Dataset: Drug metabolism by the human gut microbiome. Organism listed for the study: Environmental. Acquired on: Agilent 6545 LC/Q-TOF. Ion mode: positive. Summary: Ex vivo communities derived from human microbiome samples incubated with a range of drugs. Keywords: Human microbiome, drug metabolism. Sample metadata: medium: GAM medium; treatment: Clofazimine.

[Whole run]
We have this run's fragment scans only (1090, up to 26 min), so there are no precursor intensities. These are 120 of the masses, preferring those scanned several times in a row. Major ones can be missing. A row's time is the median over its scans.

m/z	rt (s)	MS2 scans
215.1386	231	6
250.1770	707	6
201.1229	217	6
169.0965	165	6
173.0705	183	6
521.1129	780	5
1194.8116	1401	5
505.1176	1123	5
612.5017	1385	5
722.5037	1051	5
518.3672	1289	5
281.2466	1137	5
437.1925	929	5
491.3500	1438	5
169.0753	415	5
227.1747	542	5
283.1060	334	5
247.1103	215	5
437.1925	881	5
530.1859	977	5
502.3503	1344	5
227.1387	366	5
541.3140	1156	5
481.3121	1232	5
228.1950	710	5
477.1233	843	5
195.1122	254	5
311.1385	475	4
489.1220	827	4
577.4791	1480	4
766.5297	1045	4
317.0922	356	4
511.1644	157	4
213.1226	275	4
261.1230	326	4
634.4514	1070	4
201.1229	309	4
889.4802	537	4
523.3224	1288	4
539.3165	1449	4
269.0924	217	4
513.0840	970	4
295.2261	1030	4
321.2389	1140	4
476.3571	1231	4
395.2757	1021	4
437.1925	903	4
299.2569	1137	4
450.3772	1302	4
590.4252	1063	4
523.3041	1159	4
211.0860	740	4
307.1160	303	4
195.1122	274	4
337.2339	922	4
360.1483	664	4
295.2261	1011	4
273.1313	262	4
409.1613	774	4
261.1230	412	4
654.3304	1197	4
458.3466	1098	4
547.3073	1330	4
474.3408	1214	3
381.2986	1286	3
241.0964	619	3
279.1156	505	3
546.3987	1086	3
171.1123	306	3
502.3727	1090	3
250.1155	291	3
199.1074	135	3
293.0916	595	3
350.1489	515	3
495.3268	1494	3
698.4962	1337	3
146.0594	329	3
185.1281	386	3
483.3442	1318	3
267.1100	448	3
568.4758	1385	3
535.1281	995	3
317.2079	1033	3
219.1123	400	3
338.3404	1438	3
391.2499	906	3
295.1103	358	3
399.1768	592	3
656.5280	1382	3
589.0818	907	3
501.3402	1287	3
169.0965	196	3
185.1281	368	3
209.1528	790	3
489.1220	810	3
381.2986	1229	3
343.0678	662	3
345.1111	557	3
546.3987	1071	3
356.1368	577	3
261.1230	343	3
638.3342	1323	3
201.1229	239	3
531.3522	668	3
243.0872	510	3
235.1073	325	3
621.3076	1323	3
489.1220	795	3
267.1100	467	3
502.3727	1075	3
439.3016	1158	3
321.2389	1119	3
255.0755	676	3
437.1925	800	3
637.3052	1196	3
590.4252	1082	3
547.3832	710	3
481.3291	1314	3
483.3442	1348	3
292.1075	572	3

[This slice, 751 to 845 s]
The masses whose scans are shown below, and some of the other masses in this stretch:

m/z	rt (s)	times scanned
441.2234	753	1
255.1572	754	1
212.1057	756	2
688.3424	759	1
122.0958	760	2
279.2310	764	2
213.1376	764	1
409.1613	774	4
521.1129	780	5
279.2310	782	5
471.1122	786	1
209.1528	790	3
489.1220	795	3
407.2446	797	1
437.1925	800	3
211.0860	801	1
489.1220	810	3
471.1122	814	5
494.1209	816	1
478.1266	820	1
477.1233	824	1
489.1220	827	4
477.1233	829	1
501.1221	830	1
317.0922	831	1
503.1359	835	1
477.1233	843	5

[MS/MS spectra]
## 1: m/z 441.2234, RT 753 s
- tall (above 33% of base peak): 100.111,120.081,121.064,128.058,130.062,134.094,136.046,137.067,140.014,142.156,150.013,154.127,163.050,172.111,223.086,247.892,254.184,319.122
Low-mass fragments fit 172.111 C12H14N+, 121.064 C8H9O+, 100.111 C6H14N+. No formula scored well. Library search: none.

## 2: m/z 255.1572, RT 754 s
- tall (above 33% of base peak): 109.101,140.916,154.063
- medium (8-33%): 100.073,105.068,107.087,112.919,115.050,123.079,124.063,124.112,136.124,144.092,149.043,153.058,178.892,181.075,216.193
Low-mass fragments fit 109.101 C8H13+. No formula scored well. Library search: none.

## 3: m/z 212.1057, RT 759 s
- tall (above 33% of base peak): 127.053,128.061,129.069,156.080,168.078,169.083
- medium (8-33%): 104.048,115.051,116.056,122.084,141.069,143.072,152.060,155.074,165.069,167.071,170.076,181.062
Low-mass fragments fit 156.080 C11H10N+, 141.069 C11H9+, 129.069 C10H9+. No formula scored well. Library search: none.

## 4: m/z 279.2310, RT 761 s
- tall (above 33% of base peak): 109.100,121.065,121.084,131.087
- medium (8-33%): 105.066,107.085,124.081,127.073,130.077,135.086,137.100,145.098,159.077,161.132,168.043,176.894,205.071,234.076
Ion formula probably C18H31O2+. Some main peaks are unassigned, so the spectrum may be mixed.

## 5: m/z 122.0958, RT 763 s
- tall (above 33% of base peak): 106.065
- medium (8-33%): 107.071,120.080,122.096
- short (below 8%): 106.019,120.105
Tentatively N,N-Dimethylaniline, CN(C)c1ccccc1 or a related isomer (C8H11N, [M+H]+). Estimated probability 0.58. Likely class: Pyridines and derivatives.
Assigned peaks: 106.065 C7H8N+ (CH4 lost); 122.096 C8H12N+ precursor
Possible structures for C8H11N [M+H]+ (probability): N,N-Dimethylaniline, CN(C)c1ccccc1: 34%; 2,4,6-Trimethylpyridine, Cc1cc(C)nc(C)c1: 5%; not listed: 61%

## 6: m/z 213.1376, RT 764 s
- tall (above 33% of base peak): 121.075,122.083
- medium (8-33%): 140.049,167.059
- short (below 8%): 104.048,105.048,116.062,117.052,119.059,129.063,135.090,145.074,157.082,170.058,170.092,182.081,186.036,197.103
Ion formula probably C14H17N2+. This spectrum alone may not be enough to confirm it. Estimated probability 0.83.
Assigned peaks: 121.075 C7H9N2+ (C7H8 lost); 122.083 C7H10N2+•; 135.090 C8H11N2+ (C6H6 lost); 140.049 C10H6N+ (C4H11N lost)

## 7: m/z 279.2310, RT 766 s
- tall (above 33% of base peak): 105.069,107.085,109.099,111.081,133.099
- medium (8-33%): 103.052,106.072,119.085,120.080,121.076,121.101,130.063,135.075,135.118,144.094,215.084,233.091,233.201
Low-mass fragments fit 121.101 C9H13+, 119.085 C9H11+, 107.085 C8H11+, 105.069 C8H9+. No formula scored well. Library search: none.

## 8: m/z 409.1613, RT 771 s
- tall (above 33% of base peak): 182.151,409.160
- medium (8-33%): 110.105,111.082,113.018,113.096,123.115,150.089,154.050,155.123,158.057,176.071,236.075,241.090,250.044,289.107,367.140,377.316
Low-mass fragments fit 113.096 C7H13O+. No formula scored well. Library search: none.

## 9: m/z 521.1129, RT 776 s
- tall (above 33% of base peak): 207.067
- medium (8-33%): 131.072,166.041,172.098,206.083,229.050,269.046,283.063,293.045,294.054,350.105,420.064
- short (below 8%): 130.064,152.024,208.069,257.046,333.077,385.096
No formula scored well. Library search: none.

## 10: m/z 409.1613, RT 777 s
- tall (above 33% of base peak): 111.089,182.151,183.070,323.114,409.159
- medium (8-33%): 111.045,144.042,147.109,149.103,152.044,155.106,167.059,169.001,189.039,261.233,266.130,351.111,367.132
Low-mass fragments fit 155.106 C9H15O2+, 152.044 C6H6N3O2+. No formula scored well. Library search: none.

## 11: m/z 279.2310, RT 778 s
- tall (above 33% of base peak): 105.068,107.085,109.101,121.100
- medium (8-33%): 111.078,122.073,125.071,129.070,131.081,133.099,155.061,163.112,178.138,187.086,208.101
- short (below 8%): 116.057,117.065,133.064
Ion formula C18H31O2+; adduct and structure open. A better scan would help confirm this.

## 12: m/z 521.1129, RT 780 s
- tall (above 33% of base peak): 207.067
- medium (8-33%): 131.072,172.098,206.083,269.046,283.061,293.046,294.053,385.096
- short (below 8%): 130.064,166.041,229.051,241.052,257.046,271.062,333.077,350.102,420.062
Precursor ion composition C20H16F3N8O6+; no structure assigned.
Assigned peaks: 130.064 C9H8N+; 131.072 C4H8FN4+; 172.098 C6H11FN5+; 206.083 C9H9FN5+; 257.046 C12H6FN4O2+; 294.053 C10H6F2N7O2+

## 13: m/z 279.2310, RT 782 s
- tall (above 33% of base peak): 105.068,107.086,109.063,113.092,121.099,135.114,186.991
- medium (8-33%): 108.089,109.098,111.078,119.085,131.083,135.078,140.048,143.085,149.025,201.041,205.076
Ion formula C18H31O2+; adduct and structure open. Some main peaks are unassigned, so the spectrum may be mixed.

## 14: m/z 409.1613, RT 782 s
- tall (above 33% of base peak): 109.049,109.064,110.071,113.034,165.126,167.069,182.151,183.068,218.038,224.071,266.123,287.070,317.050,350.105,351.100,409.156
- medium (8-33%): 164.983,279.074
Low-mass fragments fit 165.126 C11H17O+, 110.071 C5H8N3+, 109.064 C7H9O+, 109.049 C3H9O4+. No formula scored well. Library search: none.

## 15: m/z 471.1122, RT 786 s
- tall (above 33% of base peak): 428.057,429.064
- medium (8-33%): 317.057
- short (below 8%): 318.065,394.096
Ion formula probably C24H24ClN2O4S+. Estimated probability 0.55.
Assigned peaks: 317.057 C17H14ClO4+; 428.057 C21H17ClN2O4S+•
Possible structures for C24H23ClN2O4S [M+H]+ (probability): CCCOC(=O)c1ccc(N2C(=O)C(Sc3ccc(Cl)cc3)=C(N3CCCC3)C2=O)cc1: 10%; CC(C)OC(=O)c1ccc(N2C(=O)C(Sc3ccc(Cl)cc3)=C(N3CCCC3)C2=O)cc1: 4%; not listed: 86%

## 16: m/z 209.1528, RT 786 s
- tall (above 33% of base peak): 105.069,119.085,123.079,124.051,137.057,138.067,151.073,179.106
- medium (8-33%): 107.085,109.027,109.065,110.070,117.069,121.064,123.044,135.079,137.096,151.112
Ion C13H21O2+, likely [M+H]+ of C13H20O2; structure open. Estimated probability 0.71.
Assigned peaks: 105.069 C8H9+; 107.085 C8H11+; 119.085 C9H11+ (C4H10O2 lost); 121.064 C8H9O+ (C5H12O lost); 123.044 C7H7O2+ (C6H14 lost); 123.079 C8H11O+ (C5H10O lost); 124.051 C7H8O2+•; 137.096 C9H13O+ (C4H8O lost); 138.067 C8H10O2+•; 151.112 C10H15O+ (C3H6O lost); 179.106 C11H15O2+ (C2H6 lost)

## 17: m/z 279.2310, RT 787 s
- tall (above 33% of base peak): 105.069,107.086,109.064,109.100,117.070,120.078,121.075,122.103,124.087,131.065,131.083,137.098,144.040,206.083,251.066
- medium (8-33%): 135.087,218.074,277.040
Ion formula C18H31O2+; adduct and structure open. Some main peaks are unassigned, so the spectrum may be mixed.

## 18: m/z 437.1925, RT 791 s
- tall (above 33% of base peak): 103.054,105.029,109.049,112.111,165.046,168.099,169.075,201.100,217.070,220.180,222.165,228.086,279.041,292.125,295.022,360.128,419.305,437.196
Low-mass fragments fit 109.049 C3H9O4+, 103.054 C8H7+. No formula scored well. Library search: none.

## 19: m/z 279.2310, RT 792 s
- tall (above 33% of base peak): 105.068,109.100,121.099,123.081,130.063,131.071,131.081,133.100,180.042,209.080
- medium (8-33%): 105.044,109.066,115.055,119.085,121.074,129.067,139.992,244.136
Ion formula C18H31O2+; adduct and structure open. Some main peaks are unassigned, so the spectrum may be mixed.

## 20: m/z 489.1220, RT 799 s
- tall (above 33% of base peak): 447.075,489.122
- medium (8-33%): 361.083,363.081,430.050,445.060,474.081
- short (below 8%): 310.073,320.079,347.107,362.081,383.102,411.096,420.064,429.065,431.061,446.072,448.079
Ion C27H23Cl2N4O+, likely [M+H]+ of C27H22Cl2N4O; structure open. A better scan would help confirm this. Estimated probability 0.84.
Assigned peaks: 310.073 C17H13ClN3O+; 361.083 C20H14ClN4O+; 420.064 C23H16Cl2N3O+ (C4H7N lost); 429.065 C24H15Cl2N4+ (C3H8O lost); 430.050 C24H14Cl2N3O+ (C3H9N lost); 445.060 C24H15Cl2N4O+ (C3H8 lost); 447.075 C24H17Cl2N4O+ (C3H6 lost); 489.122 C27H23Cl2N4O+ precursor

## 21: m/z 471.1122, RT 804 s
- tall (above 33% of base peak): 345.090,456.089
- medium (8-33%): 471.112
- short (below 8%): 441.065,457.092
Tentatively 1,5-bis(4-chlorophenyl)-2,2-dimethylimidazo[4,5-b]phenazine, CC1(C)N=c2cc3c(cc2N1c1ccc(Cl)cc1)=Nc1ccccc1N3c1ccc(Cl)cc1 or a related isomer (C27H20Cl2N4, [M+H]+). Estimated probability 0.50.
Assigned peaks: 441.065 C25H15Cl2N4+ (C2H6 lost); 456.089 C26H18Cl2N4+•; 471.112 C27H21Cl2N4+ precursor
Possible structures for C27H20Cl2N4 [M+H]+ (probability): 1,5-bis(4-chlorophenyl)-2,2-dimethylimidazo[4,5-b]phenazine, CC1(C)N=c2cc3c(cc2N1c1ccc(Cl)cc1)=Nc1ccccc1N3c1ccc(Cl)cc1: 36%; not listed: 64%

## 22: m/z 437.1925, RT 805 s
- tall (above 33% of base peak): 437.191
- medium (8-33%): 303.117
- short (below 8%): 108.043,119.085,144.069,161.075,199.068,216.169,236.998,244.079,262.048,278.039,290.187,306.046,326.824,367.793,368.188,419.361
Low-mass fragments fit 119.085 C9H11+. No formula scored well. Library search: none.

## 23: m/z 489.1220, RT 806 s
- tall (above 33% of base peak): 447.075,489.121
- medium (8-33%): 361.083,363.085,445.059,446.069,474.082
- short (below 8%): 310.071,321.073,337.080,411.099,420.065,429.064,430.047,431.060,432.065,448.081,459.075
Ion C27H23Cl2N4O+, likely [M+H]+ of C27H22Cl2N4O; structure open. A better scan would help confirm this. Estimated probability 0.89.
Assigned peaks: 361.083 C20H14ClN4O+; 411.099 C24H16ClN4O+ (C3H7Cl lost); 420.065 C23H16Cl2N3O+ (C4H7N lost); 429.064 C24H15Cl2N4+ (C3H8O lost); 432.065 C24H16Cl2N3O+ (C3H7N lost); 445.059 C24H15Cl2N4O+ (C3H8 lost); 447.075 C24H17Cl2N4O+ (C3H6 lost); 459.075 C25H17Cl2N4O+ (C2H6 lost); 489.121 C27H23Cl2N4O+ precursor

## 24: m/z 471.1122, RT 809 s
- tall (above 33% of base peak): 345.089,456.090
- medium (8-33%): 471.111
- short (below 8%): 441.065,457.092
Tentatively 1,5-bis(4-chlorophenyl)-2,2-dimethylimidazo[4,5-b]phenazine, CC1(C)N=c2cc3c(cc2N1c1ccc(Cl)cc1)=Nc1ccccc1N3c1ccc(Cl)cc1 or a related isomer (C27H20Cl2N4, [M+H]+). Estimated probability 0.50.
Assigned peaks: 345.089 C20H14ClN4+; 441.065 C25H15Cl2N4+ (C2H6 lost); 456.090 C26H18Cl2N4+•; 471.111 C27H21Cl2N4+ precursor
Possible structures for C27H20Cl2N4 [M+H]+ (probability): 1,5-bis(4-chlorophenyl)-2,2-dimethylimidazo[4,5-b]phenazine, CC1(C)N=c2cc3c(cc2N1c1ccc(Cl)cc1)=Nc1ccccc1N3c1ccc(Cl)cc1: 36%; not listed: 64%

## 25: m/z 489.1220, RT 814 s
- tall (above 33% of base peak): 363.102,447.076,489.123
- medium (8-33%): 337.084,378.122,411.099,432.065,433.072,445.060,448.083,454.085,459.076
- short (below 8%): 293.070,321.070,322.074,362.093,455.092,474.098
Ion C27H23Cl2N4O+, likely [M+H]+ of C27H22Cl2N4O; structure open. Estimated probability 0.97.
Assigned peaks: 322.074 C18H13ClN3O+; 337.084 C18H14ClN4O+; 378.122 C21H19ClN4O+•; 411.099 C24H16ClN4O+ (C3H7Cl lost); 432.065 C24H16Cl2N3O+ (C3H7N lost); 433.072 C24H17Cl2N3O+•; 445.060 C24H15Cl2N4O+ (C3H8 lost); 447.076 C24H17Cl2N4O+ (C3H6 lost); 448.083 C24H18Cl2N4O+•; 454.085 C27H18Cl2N3+ (H2O + NH3 lost); 459.076 C25H17Cl2N4O+ (C2H6 lost); 489.123 C27H23Cl2N4O+ precursor

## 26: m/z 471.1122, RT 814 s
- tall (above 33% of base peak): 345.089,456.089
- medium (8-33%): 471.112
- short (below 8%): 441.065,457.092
Tentatively 1,5-bis(4-chlorophenyl)-2,2-dimethylimidazo[4,5-b]phenazine, CC1(C)N=c2cc3c(cc2N1c1ccc(Cl)cc1)=Nc1ccccc1N3c1ccc(Cl)cc1 or a related isomer (C27H20Cl2N4, [M+H]+). Estimated probability 0.50.
Assigned peaks: 345.089 C20H14ClN4+; 441.065 C25H15Cl2N4+ (C2H6 lost); 456.089 C26H18Cl2N4+•; 471.112 C27H21Cl2N4+ precursor
Possible structures for C27H20Cl2N4 [M+H]+ (probability): 1,5-bis(4-chlorophenyl)-2,2-dimethylimidazo[4,5-b]phenazine, CC1(C)N=c2cc3c(cc2N1c1ccc(Cl)cc1)=Nc1ccccc1N3c1ccc(Cl)cc1: 36%; not listed: 64%

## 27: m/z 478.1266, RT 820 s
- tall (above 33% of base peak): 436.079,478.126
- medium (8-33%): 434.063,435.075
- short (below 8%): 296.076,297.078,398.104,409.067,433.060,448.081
Losses from the precursor: C3H6 to 436.079. Ranked ion formulas (unconfirmed): C21H24N3O8S+ 0.59. The first would be C21H23N3O8S as [M+H]+. Assuming C21H24N3O8S+: fragment formulas: 436.079 C18H18N3O8S+, 434.063 C18H16N3O8S+, 409.067 C17H17N2O8S+, 297.078 C14H17O5S+. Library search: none.

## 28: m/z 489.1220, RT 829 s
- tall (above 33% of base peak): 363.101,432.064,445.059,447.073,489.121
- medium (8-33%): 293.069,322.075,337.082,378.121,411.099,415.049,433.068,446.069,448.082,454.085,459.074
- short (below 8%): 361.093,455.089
Ion C27H23Cl2N4O+, likely [M+H]+ of C27H22Cl2N4O; structure open.

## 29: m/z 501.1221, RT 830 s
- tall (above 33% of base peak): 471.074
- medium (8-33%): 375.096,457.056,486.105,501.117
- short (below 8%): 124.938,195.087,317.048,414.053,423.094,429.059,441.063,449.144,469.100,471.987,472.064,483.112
No formula scored well. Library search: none.

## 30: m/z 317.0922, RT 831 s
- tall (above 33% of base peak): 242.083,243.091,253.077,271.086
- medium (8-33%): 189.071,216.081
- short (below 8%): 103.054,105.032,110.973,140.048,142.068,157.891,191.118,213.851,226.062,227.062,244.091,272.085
Ion formula probably C16H14FN2O4+. Estimated probability 0.54.
Assigned peaks: 189.071 C12H10FO+; 216.081 C13H11FNO+; 242.083 C14H11FN2O+•; 243.091 C14H12FN2O+ (C2H2O3 lost); 253.077 C15H10FN2O+ (CH2O2 + H2O lost); 271.086 C15H12FN2O2+ (CH2O2 lost)

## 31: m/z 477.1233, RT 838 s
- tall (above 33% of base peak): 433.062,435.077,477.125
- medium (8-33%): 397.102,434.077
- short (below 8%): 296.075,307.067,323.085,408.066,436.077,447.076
Losses from the precursor: C3H6 to 435.077. Ranked ion formulas (unconfirmed): C16H27N2NaO11P+ 0.11. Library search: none.

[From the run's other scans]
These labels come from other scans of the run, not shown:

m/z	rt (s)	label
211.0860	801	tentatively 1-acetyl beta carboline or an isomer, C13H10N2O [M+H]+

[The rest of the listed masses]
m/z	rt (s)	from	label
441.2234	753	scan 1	unknown
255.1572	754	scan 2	unknown
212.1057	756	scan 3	unknown
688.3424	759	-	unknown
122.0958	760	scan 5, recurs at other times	tentatively N,N-Dimethylaniline or an isomer, C8H11N [M+H]+, usually a lab contaminant (perhaps background, or a peak's tail)
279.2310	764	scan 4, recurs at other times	tentatively C18H31O2+ (the spectrum may be mixed) (perhaps background, or a peak's tail)
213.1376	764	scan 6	tentatively C14H17N2+
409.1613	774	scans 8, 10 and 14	unknown
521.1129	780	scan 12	C20H16F3N8O6+
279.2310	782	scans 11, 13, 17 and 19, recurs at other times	probably C18H31O2+ (perhaps background, or a peak's tail)
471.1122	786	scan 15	tentatively C24H24ClN2O4S+
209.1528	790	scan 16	probably C13H20O2 [M+H]+
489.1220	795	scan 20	probably C27H22Cl2N4O [M+H]+
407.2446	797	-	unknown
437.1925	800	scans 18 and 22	unknown
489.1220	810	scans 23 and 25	probably C27H22Cl2N4O [M+H]+
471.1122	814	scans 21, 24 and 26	tentatively 1,5-bis(4-chlorophenyl)-2,2-dimethylimidazo[4,5-b]phenazine or an isomer, C27H20Cl2N4 [M+H]+
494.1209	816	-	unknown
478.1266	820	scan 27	unknown
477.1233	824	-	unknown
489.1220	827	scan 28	probably C27H22Cl2N4O [M+H]+
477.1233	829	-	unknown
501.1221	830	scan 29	unknown
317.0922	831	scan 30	tentatively C16H14FN2O4+
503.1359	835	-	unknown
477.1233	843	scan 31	unknown